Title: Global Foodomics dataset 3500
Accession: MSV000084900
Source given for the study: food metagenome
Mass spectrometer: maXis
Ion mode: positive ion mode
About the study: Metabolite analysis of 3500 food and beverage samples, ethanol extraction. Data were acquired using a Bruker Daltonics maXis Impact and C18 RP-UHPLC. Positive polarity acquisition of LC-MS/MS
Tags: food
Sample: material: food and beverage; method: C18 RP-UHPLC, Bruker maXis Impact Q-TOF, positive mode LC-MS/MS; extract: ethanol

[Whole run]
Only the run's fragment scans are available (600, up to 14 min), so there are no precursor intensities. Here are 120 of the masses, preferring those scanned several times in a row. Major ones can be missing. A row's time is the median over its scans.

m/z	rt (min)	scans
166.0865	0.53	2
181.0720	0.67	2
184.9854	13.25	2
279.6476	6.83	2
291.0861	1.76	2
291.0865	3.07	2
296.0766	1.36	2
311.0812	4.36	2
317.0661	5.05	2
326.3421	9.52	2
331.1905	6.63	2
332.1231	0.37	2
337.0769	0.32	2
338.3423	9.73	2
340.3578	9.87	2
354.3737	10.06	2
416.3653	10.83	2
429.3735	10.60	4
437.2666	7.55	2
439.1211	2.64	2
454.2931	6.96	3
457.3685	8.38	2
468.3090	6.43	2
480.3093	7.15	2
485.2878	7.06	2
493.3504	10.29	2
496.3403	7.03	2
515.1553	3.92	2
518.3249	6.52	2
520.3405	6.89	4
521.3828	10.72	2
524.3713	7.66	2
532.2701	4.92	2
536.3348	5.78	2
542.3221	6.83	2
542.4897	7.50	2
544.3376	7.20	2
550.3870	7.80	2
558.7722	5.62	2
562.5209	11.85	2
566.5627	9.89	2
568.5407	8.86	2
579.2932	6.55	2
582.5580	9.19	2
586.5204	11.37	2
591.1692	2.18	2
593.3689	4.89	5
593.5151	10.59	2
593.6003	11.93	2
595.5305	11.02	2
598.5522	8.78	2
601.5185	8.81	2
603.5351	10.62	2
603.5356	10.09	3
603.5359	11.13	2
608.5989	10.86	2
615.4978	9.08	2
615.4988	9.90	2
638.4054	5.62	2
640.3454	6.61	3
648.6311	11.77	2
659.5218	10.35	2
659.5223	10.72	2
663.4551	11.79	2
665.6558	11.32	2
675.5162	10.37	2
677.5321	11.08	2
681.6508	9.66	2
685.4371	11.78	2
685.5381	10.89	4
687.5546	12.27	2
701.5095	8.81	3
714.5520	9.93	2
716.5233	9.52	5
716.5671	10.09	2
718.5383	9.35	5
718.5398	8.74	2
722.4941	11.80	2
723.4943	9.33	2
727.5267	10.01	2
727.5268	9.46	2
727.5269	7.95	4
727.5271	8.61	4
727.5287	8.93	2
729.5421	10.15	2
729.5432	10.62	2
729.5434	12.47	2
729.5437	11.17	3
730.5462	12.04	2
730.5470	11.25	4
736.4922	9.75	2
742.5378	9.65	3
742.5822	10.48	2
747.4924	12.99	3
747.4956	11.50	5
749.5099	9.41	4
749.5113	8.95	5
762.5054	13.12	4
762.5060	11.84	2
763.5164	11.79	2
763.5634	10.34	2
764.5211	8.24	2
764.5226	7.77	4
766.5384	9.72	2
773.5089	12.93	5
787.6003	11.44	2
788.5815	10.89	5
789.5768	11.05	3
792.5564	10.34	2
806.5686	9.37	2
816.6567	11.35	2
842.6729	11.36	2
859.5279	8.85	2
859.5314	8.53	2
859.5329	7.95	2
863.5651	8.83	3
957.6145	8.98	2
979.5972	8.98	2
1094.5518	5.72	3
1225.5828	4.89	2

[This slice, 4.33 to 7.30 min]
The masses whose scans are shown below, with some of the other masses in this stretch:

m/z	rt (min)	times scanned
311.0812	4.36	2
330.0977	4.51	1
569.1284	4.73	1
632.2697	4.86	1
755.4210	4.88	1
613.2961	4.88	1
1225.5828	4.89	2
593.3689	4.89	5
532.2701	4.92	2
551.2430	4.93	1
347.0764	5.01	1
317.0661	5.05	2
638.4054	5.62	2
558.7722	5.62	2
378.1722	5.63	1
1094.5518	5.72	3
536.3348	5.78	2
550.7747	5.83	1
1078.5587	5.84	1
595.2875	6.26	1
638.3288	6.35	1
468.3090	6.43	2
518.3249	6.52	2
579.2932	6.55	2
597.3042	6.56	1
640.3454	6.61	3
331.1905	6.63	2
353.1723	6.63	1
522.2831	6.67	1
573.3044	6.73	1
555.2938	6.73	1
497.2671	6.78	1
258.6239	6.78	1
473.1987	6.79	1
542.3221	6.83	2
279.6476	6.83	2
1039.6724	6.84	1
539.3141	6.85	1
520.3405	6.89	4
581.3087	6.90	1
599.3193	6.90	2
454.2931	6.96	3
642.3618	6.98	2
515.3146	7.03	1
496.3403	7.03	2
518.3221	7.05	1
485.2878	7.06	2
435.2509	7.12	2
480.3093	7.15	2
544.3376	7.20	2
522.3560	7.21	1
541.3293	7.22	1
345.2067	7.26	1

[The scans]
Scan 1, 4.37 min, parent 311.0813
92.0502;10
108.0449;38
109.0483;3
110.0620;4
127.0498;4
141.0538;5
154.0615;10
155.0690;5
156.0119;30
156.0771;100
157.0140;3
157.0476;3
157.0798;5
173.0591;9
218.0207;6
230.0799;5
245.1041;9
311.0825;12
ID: [M+H]+ of C12H14N4O4S, probably Sulfadimethoxine, COc1cc(NS(=O)(=O)c2ccc(N)cc2)nc(OC)n1. Confidence 0.79.
Peak formulas, by exact mass:
- 92.0502 C6H6N+ from *c1ccc(N)cc1
- 108.0449 C6H6NO+
- 127.0498 C5H7N2O2+
- 154.0615 C6H8N3O2+ from *Nc1cc(OC)nc(OC)n1
- 156.0119 C6H6NO2S+ from *S(=O)(=O)c1ccc(N)cc1
- 156.0771 C6H10N3O2+ from *Nc1cc(OC)nc(OC)n1
- 245.1041 C12H13N4O2+
- 311.0825 C12H15N4O4S+ (precursor)
Candidates for C12H14N4O4S [M+H]+, with the chance of each:
- Sulfadimethoxine, COc1cc(NS(=O)(=O)c2ccc(N)cc2)nc(OC)n1, p=79%
- sulphamoprine, COc1cc(OC)nc(NS(=O)(=O)c2ccc(N)cc2)n1, p=9%
- Sulfadoxine, COc1ncnc(NS(=O)(=O)c2ccc(N)cc2)c1OC, p=5%
- none of these, p=7%

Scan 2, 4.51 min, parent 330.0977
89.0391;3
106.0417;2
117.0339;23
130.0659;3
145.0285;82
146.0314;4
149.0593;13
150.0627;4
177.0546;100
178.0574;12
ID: The ion is C17H16NO6+. Confidence 1.00.
Peak formulas, by exact mass:
- 117.0339 C8H5O+
- 145.0285 C9H5O2+
- 149.0593 C9H9O2+
- 177.0546 C10H9O3+

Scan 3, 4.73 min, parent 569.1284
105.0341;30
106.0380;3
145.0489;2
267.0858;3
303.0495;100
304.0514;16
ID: The ion is C28H25O13+. Confidence 1.00.
Peak formulas, by exact mass:
- 105.0341 C7H5O+
- 303.0495 C15H11O7+

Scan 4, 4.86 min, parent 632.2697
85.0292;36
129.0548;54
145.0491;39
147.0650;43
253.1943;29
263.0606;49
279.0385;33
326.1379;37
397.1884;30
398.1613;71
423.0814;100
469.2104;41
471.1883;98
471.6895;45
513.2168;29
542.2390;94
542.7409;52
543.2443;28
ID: Best ion formula, uncertain: C32H42NO12+. Another ion of the same compound would help confirm this. Confidence 0.65.
Peak formulas, by exact mass:
- 85.0292 C4H5O2+
- 129.0548 C6H9O3+
- 145.0491 C6H9O4+
- 147.0650 C6H11O4+
- 263.0606 C6H15O11+
- 279.0385 C12H9NO7+•
- 397.1884 C23H27NO5+•
- 398.1613 C22H24NO6+
- 423.0814 C18H17NO11+•
- 469.2104 C26H31NO7+•
- 471.1883 C22H31O11+
- 513.2168 C31H31NO6+•
- 542.2390 C29H36NO9+

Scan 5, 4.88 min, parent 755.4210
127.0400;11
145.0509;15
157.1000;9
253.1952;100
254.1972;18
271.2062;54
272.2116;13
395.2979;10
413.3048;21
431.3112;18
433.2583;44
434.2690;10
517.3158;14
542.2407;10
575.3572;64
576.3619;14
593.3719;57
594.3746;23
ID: [M+H]+ of C39H62O14; a weak lead is CC1C2C(CC3C4CC=C5CC(OC6OC(CO)C(O)C(O)C6O)CCC5(C)C4CCC32C)OC12CCC(C)(COC1OC(CO)C(O)C(O)C1O)O2 or something close to it. Confidence 0.51. Likely class: Steroids and steroid derivatives.
Peak formulas, by exact mass:
- 127.0400 C6H7O3+
- 253.1952 C19H25+
- 271.2062 C19H27O+
- 413.3048 C27H41O3+
- 433.2583 C25H37O6+
- 517.3158 C30H45O7+
- 575.3572 C33H51O8+
Candidates for C39H62O14 [M+H]+, with the chance of each:
- CC1C2C(CC3C4CC=C5CC(OC6OC(CO)C(O)C(O)C6O)CCC5(C)C4CCC32C)OC12CCC(C)(COC1OC(CO)C(O)C(O)C1O)O2, p=24%
- C=C(CCC1(O)OC2CC3C4CC=C5CC(OC6OC(CO)C(O)C(O)C6O)CCC5(C)C4CCC3(C)C2C1C)COC1OC(CO)C(O)C(O)C1O (in silico), p=9%
- none of these, p=67%

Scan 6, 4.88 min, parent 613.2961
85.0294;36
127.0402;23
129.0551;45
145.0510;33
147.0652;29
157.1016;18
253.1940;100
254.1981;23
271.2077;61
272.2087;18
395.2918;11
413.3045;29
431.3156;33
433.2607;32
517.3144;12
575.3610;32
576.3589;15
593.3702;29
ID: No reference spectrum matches. No confident formula. Small ions: 157.1016 C12H13+, 145.0510 C7H5N4+, 129.0551 C6H9O3+.

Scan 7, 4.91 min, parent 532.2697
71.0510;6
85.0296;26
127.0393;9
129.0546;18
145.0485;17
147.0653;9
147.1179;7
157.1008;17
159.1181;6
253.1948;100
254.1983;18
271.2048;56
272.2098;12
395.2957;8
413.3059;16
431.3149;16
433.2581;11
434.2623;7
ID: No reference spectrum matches. No confident formula. Small ions: 147.0653 C6H11O4+, 129.0546 C6H9O3+, 127.0393 C6H7O3+.

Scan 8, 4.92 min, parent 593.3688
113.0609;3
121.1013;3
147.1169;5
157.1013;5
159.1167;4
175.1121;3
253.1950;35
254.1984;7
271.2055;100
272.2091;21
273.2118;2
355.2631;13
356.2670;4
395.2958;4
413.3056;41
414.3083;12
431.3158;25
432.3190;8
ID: [M+H]+ of C33H52O9; a weak lead is CC1C2C(CC3C4CC=C5CC(O)CCC5(C)C4CCC32C)OC12CCC(C)(COC1OC(CO)C(O)C(O)C1O)O2 or something close to it. Confidence 0.50.
Peak formulas, by exact mass:
- 147.1169 C11H15+
- 157.1013 C12H13+
- 253.1950 C19H25+
- 271.2055 C19H27O+
- 355.2631 C24H35O2+
- 395.2958 C27H39O2+
- 413.3056 C27H41O3+
- 431.3158 C27H43O4+

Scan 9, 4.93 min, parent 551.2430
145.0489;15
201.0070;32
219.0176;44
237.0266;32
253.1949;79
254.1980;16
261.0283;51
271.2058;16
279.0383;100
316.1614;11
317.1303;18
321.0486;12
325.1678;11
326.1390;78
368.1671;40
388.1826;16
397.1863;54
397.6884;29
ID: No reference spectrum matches. No confident formula.

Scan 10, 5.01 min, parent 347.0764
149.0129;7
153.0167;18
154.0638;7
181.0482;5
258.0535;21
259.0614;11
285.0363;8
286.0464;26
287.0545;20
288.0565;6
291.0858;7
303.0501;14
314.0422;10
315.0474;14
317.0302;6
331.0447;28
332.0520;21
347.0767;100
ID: [M+H]+ of C17H14O8: Syringetin, COc1cc(-c2oc3cc(O)cc(O)c3c(=O)c2O)cc(OC)c1O, or an isomer much like it.

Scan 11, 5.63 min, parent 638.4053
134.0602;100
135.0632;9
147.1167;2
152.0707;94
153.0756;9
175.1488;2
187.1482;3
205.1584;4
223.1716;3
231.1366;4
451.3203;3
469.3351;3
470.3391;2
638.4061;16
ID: C38H56NO7+; most likely C38H55NO7 as [M+H]+. No structure assigned. Confidence 0.97. Likely class: Prenol lipids.
Peak formulas, by exact mass:
- 134.0602 C8H8NO+
- 152.0707 C8H10NO2+
- 638.4061 C38H56NO7+ (precursor)
Candidates for C38H55NO7 [M+H]+, with the chance of each:
- CNc1ccccc1C(=O)OC1CC2(C)C(O)CC3(C)C(C(=O)CC4C5(C)CCC(O)C(C)(CO)C5CCC43C)C2CC1(C)C=O, p=44%
- CNc1ccccc1C(=O)OC1CC2(C)C(O)CC3(C)C4(C)CCC5C(C)(CO)C(O)CCC5(C)C4CC4OC43C2CC1(C)C=O, p=18%
- none of these, p=38%

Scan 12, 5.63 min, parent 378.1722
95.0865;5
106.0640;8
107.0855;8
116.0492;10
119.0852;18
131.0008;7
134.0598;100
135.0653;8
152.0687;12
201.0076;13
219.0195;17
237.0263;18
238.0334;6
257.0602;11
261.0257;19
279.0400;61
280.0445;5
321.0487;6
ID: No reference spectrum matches. No confident formula. Small ions: 119.0852 C9H11+, 116.0492 C8H6N+, 107.0855 C8H11+.

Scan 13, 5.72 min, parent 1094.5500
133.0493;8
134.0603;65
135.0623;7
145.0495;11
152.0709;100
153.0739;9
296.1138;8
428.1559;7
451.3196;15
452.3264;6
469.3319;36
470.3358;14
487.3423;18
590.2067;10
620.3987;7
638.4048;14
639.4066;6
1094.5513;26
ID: [M+H]+ of C55H83NO21; a weak lead is avenacin A-1, CNc1ccccc1C(=O)OC1CC2(C)C(O)CC3(C)C4(C)CCC5C(C)(CO)C(OC6OCC(OC7OC(CO)C(O)C(O)C7O)C(O)C6OC6OC(CO)C(O)C(O)C6O)CCC5(C)C4CC4OC43C2CC1(C)C=O or something close to it. Confidence 0.56.
Peak formulas, by exact mass:
- 133.0493 C5H9O4+
- 134.0603 C8H8NO+
- 145.0495 C6H9O4+
- 152.0709 C8H10NO2+
- 296.1138 C14H18NO6+
- 428.1559 C19H26NO10+
- 469.3319 C30H45O4+
- 487.3423 C30H47O5+
- 638.4048 C38H56NO7+
- 1094.5513 C55H84NO21+ (precursor)

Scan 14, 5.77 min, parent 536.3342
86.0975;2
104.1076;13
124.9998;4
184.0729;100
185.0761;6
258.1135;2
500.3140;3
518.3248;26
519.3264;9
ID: C26H51NO8P+; most likely C26H50NO8P as [M+H]+. No structure assigned. Confidence 0.81.
Peak formulas, by exact mass:
- 104.1076 C5H14NO+
- 124.9998 C2H6O4P+
- 184.0729 C5H15NO4P+
- 518.3248 C26H49NO7P+

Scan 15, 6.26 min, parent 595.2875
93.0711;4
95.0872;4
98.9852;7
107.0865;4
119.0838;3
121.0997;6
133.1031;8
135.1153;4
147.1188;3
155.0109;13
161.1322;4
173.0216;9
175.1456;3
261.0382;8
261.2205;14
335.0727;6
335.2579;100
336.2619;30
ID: Probably LPI 18:3, C27H47O12P, as [M+H]+. Another ion of the same compound would help confirm this. Confidence 0.75.
Peak formulas, by exact mass:
- 98.9852 H4O4P+
- 155.0109 C3H8O5P+
- 173.0216 C3H10O6P+
- 261.0382 C6H14O9P+
- 335.2579 C21H35O3+

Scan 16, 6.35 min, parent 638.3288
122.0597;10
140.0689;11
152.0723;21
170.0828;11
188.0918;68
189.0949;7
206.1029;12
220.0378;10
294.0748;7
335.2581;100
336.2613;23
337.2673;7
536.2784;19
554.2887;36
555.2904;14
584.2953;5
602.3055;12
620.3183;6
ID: [M+H]+ of C29H52NO12P; a weak lead is Hexosyl LPE 18:3, CCC=CCC=CCC=CCCCCCCCC(=O)OC(CO)COP(=O)(O)OCCNC1OC(CO)C(O)C(O)C1O or something close to it. Confidence 0.57.
Peak formulas, by exact mass:
- 122.0597 C7H8NO+
- 188.0918 C8H14NO4+
- 206.1029 C8H16NO5+
- 220.0378 C7H11NO5P+
- 294.0748 C10H17NO7P+
- 335.2581 C21H35O3+
- 536.2784 C28H43NO7P+
- 554.2887 C28H45NO8P+
- 620.3183 C29H51NO11P+
Candidates for C29H52NO12P [M+H]+, with the chance of each:
- Hexosyl LPE 18:3, CCC=CCC=CCC=CCCCCCCCC(=O)OC(CO)COP(=O)(O)OCCNC1OC(CO)C(O)C(O)C1O, p=19%
- CCC=CCC=CCC=CCCCCCCCC(=O)OCC(O)COP(=O)(O)OCCNCC1(O)OCC(O)C(O)C1O (in silico), p=7%
- CCC=CCC=CCC=CCCCCCCCC(=O)OC(CO)COP(=O)(O)OCCNCC1(O)OCC(O)C(O)C1O (in silico), p=4%
- none of these, p=70%

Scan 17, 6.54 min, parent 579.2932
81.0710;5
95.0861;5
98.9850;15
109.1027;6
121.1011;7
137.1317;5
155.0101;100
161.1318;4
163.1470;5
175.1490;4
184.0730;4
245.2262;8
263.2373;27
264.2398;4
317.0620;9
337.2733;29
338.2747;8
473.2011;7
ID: Best ion formula, uncertain: C27H48O11P+. Confidence 0.80. Likely class: Glycerophospholipids.
Peak formulas, by exact mass:
- 81.0710 C6H9+
- 95.0861 C7H11+
- 98.9850 H4O4P+
- 121.1011 C9H13+
- 137.1317 C10H17+
- 155.0101 C3H8O5P+
- 175.1490 C13H19+
- 245.2262 C18H29+
- 263.2373 C18H31O+
- 337.2733 C21H37O3+

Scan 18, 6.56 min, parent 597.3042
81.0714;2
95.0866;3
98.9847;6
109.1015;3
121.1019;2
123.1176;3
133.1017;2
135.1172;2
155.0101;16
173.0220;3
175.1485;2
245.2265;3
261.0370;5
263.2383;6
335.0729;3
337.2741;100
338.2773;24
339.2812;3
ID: A weak lead: LPI 18:2, C27H49O12P, [M+H]+. Confidence 0.67.
Peak formulas, by exact mass:
- 98.9847 H4O4P+
- 155.0101 C3H8O5P+
- 261.0370 C6H14O9P+
- 263.2383 C18H31O+
- 337.2741 C21H37O3+

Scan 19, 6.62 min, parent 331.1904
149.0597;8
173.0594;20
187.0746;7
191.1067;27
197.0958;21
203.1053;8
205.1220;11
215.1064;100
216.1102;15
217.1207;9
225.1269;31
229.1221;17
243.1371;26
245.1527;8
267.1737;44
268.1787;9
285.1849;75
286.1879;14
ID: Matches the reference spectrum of carnosol. Formula C20H26O4, ion [M+H]+, structure CC(C)c1cc2c(c(O)c1O)C13CCCC(C)(C)C1CC2OC3=O.
Peak formulas, by exact mass:
- 149.0597 C9H9O2+
- 173.0594 C11H9O2+
- 191.1067 C12H15O2+
- 197.0958 C14H13O+
- 205.1220 C13H17O2+
- 215.1064 C14H15O2+
- 225.1269 C16H17O+
- 229.1221 C15H17O2+
- 285.1849 C19H25O2+

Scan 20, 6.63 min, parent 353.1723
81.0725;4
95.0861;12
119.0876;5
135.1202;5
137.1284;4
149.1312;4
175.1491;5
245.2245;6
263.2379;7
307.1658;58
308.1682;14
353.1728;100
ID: Comes out with scan 19, and together they fit one molecule, C20H26O4, as [M+H]+ there and [M+Na]+ here. So this ion is probably C20H26NaO4+.

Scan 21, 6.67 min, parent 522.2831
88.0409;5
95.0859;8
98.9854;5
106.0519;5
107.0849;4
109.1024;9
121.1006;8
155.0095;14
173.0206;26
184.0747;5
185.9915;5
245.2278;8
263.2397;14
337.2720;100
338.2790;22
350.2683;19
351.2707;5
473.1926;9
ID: The ion is C24H45NO9P+. A better scan would help confirm this.

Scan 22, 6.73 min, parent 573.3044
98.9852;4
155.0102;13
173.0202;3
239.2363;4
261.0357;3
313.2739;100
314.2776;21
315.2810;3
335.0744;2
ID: Probably LPI 16:0, C25H49O12P, as [M+H]+. Confidence 0.90.
Peak formulas, by exact mass:
- 155.0102 C3H8O5P+
- 313.2739 C19H37O3+

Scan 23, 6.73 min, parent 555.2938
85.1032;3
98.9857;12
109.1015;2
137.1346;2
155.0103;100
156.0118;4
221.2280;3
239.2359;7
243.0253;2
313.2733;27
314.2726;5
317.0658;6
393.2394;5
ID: Probably LPI 16:0, C25H49O12P, as [M+H-H2O]+. Confidence 0.74.
Peak formulas, by exact mass:
- 155.0103 C3H8O5P+
- 313.2733 C19H37O3+
- 393.2394 C19H38O6P+

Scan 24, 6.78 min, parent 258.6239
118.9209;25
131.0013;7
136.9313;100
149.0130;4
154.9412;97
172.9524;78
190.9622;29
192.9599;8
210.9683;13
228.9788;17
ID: Reads as inorganic or metal-containing ion. Confidence 0.80.

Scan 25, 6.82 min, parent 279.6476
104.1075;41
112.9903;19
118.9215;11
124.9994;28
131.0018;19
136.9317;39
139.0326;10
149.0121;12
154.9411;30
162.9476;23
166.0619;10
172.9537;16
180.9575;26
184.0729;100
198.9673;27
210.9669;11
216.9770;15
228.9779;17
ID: Reads as inorganic or metal-containing ion. A better scan would help confirm this. Confidence 0.76.

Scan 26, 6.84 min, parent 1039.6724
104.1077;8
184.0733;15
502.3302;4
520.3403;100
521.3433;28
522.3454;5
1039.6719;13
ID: Best ion formula, uncertain: C52H101N2O14P2+. Much of the strong signal is not assigned to this ion.

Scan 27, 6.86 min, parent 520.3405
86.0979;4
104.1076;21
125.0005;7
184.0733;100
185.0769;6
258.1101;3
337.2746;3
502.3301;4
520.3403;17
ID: Level 3: LPC 18:2 | C26H50NO7P | [M+H]+.
Peak formulas, by exact mass:
- 104.1076 C5H14NO+
- 125.0005 C2H6O4P+
- 184.0733 C5H15NO4P+
- 520.3403 C26H51NO7P+ (precursor)

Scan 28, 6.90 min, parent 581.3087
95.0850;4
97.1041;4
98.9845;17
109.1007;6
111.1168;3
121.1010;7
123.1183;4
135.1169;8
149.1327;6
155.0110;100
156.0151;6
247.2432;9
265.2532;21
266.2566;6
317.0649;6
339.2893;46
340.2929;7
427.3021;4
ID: A weak lead: LPI 18:1, C27H51O12P, [M+H-H2O]+. Confidence 0.54.
Peak formulas, by exact mass:
- 98.9845 H4O4P+
- 109.1007 C8H13+
- 121.1010 C9H13+
- 135.1169 C10H15+
- 149.1327 C11H17+
- 155.0110 C3H8O5P+
- 247.2432 C18H31+
- 265.2532 C18H33O+
- 317.0649 C9H18O10P+
- 339.2893 C21H39O3+

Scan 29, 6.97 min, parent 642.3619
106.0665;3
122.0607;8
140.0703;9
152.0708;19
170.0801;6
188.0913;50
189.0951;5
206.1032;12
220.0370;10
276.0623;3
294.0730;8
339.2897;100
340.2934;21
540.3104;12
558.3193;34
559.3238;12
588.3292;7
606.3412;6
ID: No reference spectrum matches. No confident formula. Small ions: 152.0708 C8H10NO2+, 122.0607 C7H8NO+.

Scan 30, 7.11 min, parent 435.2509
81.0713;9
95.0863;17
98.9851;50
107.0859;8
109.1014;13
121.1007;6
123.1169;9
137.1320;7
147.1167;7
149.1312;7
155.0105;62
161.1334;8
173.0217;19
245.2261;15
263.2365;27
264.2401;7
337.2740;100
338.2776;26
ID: A weak lead: LPA 18:2, C21H39O7P, [M+H]+. Confidence 0.58.
Peak formulas, by exact mass:
- 95.0863 C7H11+
- 98.9851 H4O4P+
- 107.0859 C8H11+
- 109.1014 C8H13+
- 121.1007 C9H13+
- 123.1169 C9H15+
- 137.1320 C10H17+
- 147.1167 C11H15+
- 155.0105 C3H8O5P+
- 161.1334 C12H17+
- 173.0217 C3H10O6P+
- 245.2261 C18H29+
- 263.2365 C18H31O+
- 337.2740 C21H37O3+

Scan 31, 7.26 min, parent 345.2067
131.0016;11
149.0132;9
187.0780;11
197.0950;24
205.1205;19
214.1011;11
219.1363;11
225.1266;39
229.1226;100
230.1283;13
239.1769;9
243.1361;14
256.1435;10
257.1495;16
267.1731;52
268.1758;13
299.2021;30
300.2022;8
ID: The ion is C21H29O4+. A better scan would help confirm this.

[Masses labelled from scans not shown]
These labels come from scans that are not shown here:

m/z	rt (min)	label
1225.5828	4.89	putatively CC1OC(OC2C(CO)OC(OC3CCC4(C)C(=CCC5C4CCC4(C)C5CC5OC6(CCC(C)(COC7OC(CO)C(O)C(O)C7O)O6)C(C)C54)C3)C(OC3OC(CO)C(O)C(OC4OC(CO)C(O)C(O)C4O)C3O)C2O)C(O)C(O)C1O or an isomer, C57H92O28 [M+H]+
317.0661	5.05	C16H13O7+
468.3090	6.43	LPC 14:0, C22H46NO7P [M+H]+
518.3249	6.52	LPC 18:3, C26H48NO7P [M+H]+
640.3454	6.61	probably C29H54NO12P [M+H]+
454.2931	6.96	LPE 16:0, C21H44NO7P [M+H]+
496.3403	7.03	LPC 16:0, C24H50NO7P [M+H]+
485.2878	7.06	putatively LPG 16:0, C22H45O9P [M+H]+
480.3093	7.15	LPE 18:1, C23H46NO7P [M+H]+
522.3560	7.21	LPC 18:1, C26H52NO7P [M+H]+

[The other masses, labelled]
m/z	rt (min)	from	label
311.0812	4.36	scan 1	likely Sulfadimethoxine, C12H14N4O4S [M+H]+, often an added standard
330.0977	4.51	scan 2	C17H16NO6+
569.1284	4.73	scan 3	C28H25O13+
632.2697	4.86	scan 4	tentatively C32H42NO12+
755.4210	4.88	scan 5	tentatively CC1C2C(CC3C4CC=C5CC(OC6OC(CO)C(O)C(O)C6O)CCC5(C)C4CCC32C)OC12CCC(C)(COC1OC(CO)C(O)C(O)C1O)O2 or an isomer, C39H62O14 [M+H]+
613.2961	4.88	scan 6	unknown
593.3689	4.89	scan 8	tentatively CC1C2C(CC3C4CC=C5CC(O)CCC5(C)C4CCC32C)OC12CCC(C)(COC1OC(CO)C(O)C(O)C1O)O2 or an isomer, C33H52O9 [M+H]+
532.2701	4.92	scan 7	unknown
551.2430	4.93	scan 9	unknown
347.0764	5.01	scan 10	likely Syringetin or an isomer, C17H14O8 [M+H]+
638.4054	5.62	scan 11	probably C38H55NO7 [M+H]+
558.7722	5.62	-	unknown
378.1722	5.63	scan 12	unknown
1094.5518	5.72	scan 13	tentatively avenacin A-1 or an isomer, C55H83NO21 [M+H]+
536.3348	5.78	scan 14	probably C26H50NO8P [M+H]+
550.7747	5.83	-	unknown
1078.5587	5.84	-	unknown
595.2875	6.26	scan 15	likely LPI 18:3, C27H47O12P [M+H]+
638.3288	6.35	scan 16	tentatively Hexosyl LPE 18:3 or an isomer, C29H52NO12P [M+H]+
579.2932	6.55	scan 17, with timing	probably [M+H-H2O]+ of the molecule that gives 597.3042 (tentatively LPI 18:2)
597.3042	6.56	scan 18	tentatively LPI 18:2, C27H49O12P [M+H]+
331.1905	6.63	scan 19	putatively carnosol, C20H26O4 [M+H]+
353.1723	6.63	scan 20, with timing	probably [M+Na]+ of the molecule that gives 331.1905 (putatively carnosol)
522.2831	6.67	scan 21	probably C24H45NO9P+
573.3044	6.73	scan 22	likely LPI 16:0, C25H49O12P [M+H]+
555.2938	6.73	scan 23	likely LPI 16:0, C25H49O12P [M+H-H2O]+
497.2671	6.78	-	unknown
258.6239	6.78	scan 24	probably an inorganic or metal-containing ion
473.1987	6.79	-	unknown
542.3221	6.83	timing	probably [M+Na]+ of the molecule that gives 520.3405 (LPC 18:2)
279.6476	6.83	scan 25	probably an inorganic or metal-containing ion
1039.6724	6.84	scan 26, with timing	probably [2M+H]+ of the molecule that gives 520.3405 (LPC 18:2)
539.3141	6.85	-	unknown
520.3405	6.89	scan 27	LPC 18:2, C26H50NO7P [M+H]+
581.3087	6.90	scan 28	tentatively LPI 18:1, C27H51O12P [M+H-H2O]+
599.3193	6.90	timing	probably [M+H]+ of the molecule that gives 581.3087 (tentatively LPI 18:1)
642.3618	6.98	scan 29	unknown
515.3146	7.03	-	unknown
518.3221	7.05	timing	probably [M+Na]+ of the molecule that gives 496.3403 (LPC 16:0)
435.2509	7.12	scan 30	tentatively LPA 18:2, C21H39O7P [M+H]+
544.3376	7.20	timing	probably [M+Na]+ of the molecule that gives 522.3560 (LPC 18:1)
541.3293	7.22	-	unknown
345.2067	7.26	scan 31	probably C21H29O4+

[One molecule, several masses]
- At 6.56 min, 2 masses probably come from one molecule, tentatively LPI 18:2 (C27H49O12P): 597.3042 [M+H]+ and 579.2932 [M+H-H2O]+.
- At 6.63 min, 2 masses probably come from one molecule, putatively carnosol (C20H26O4): 331.1905 [M+H]+ and 353.1723 [M+Na]+.
- At 6.89 min, 3 masses probably come from one molecule, LPC 18:2 (C26H50NO7P): 520.3405 [M+H]+, 542.3221 [M+Na]+ and 1039.6724 [2M+H]+.
- At 6.90 min, 2 masses probably come from one molecule, tentatively LPI 18:1 (C27H51O12P): 581.3087 [M+H-H2O]+ and 599.3193 [M+H]+.
- At 7.03 min, 2 masses probably come from one molecule, LPC 16:0 (C24H50NO7P): 496.3403 [M+H]+ and 518.3221 [M+Na]+.
- At 7.21 min, 2 masses probably come from one molecule, LPC 18:1 (C26H52NO7P): 522.3560 [M+H]+ and 544.3376 [M+Na]+.